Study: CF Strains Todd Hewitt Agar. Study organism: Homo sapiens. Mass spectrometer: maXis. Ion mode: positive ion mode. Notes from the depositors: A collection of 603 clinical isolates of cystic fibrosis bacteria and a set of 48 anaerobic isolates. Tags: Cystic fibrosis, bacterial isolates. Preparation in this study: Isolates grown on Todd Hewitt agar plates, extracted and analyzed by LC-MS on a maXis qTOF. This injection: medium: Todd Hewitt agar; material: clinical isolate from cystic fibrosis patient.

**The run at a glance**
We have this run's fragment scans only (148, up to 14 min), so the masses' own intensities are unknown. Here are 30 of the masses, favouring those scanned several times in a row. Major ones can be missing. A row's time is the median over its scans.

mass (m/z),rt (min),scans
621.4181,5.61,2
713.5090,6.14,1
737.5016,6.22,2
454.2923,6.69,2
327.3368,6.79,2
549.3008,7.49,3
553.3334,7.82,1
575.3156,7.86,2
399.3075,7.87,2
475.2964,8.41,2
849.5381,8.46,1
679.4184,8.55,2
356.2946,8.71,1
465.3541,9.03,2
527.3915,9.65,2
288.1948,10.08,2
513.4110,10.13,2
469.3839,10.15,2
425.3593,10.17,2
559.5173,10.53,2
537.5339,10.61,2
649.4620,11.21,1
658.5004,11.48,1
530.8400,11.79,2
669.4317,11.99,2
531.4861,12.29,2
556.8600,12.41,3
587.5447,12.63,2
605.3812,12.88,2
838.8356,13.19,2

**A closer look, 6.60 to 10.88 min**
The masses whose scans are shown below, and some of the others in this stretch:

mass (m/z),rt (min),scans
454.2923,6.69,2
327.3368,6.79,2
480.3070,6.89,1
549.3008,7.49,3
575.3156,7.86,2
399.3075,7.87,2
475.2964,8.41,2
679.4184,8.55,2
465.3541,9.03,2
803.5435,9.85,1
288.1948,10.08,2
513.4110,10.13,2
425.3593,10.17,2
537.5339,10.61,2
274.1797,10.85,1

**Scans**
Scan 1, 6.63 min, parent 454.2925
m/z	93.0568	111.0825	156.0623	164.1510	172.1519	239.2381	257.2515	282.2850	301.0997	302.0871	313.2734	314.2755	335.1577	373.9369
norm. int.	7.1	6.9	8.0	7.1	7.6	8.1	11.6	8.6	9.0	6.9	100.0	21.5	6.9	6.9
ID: Lipid: LPE 16:0 (C21H44NO7P, [M+H]+). Branching and the place of the chain on the backbone are not determined.
Peak formulas, by exact mass:
  313.2734 C19H37O3+
  239.2381 C16H31O+

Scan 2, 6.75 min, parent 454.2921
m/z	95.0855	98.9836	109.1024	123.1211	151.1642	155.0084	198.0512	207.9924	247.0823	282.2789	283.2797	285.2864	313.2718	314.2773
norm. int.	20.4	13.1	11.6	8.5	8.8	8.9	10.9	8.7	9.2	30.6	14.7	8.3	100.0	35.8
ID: Lipid: LPE 16:0 (C21H44NO7P, [M+H]+).
Peak formulas, by exact mass:
  313.2718 C19H37O3+
  282.2789 C18H36NO+
  198.0512 C5H13NO5P+
  98.9836 H4O4P+
  95.0855 C7H11+

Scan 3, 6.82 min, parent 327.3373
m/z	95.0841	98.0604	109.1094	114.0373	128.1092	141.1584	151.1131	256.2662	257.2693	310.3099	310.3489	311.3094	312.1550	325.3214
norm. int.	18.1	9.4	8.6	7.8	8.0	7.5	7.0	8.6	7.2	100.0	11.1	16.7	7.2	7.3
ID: Ion C20H43N2O+, likely [M+H]+ of C20H42N2O; structure open. (p = 0.96).
Chance of each structure for C20H42N2O [M+H]+:
  N-(2-aminoethyl)octadecanamide, CCCCCCCCCCCCCCCCCC(=O)NCCN 0.20
  palmitoylputrescine, CCCCCCCCCCCCCCCC(=O)NCCCCN 0.06
  something else 0.74
Peak formulas, by exact mass:
  310.3099 C20H40NO+
  98.0604 C5H8NO+
  95.0841 C7H11+

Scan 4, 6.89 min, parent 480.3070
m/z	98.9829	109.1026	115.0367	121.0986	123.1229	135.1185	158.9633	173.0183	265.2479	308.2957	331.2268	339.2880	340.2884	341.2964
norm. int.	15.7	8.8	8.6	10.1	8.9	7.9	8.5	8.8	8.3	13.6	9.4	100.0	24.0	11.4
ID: Level 3: LPE 18:1 | C23H46NO7P | [M+H]+. The chain is known only by its carbons and double bonds.
Peak formulas, by exact mass:
  339.2880 C21H39O3+
  331.2268 C21H31O3+
  308.2957 C20H38NO+
  98.9829 H4O4P+

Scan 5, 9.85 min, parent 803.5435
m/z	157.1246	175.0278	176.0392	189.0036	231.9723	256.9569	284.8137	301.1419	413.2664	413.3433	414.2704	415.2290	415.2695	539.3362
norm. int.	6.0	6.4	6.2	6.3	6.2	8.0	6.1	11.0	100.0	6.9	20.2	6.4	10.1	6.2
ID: Ion formula C48H76NaO8+; adduct and structure open. (p = 0.98). Likely class: Steroids and steroid derivatives.
Peak formulas, by exact mass:
  415.2695 C22H39O7+
  413.3433 C28H45O2+
  189.0036 C6H5O7+

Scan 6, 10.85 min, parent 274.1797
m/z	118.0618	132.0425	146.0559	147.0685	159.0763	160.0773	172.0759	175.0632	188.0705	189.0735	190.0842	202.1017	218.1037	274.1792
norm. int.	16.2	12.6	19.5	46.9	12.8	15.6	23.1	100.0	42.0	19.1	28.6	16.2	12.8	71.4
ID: Ion C17H24NO2+, likely [M+H]+ of C17H23NO2; structure open. (p = 0.98). Likely class: Quinolines and derivatives.
Peak formulas, by exact mass:
  274.1792 C17H24NO2+ precursor
  190.0842 C11H12NO2+
  188.0705 C11H10NO2+
  172.0759 C11H10NO+

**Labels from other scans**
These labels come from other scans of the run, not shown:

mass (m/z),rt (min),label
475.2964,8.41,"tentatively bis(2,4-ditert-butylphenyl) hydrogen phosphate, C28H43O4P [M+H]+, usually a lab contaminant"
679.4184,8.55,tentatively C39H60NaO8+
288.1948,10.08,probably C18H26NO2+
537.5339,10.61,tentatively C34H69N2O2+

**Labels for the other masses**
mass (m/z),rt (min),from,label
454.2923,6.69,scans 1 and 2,"LPE 16:0, C21H44NO7P [M+H]+"
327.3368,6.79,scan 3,probably C20H42N2O [M+H]+
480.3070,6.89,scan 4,"LPE 18:1, C23H46NO7P [M+H]+"
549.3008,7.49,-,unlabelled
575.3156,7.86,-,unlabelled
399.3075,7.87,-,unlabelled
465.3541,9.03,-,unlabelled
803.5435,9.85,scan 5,C48H76NaO8+
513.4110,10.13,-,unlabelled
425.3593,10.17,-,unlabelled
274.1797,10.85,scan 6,probably C17H23NO2 [M+H]+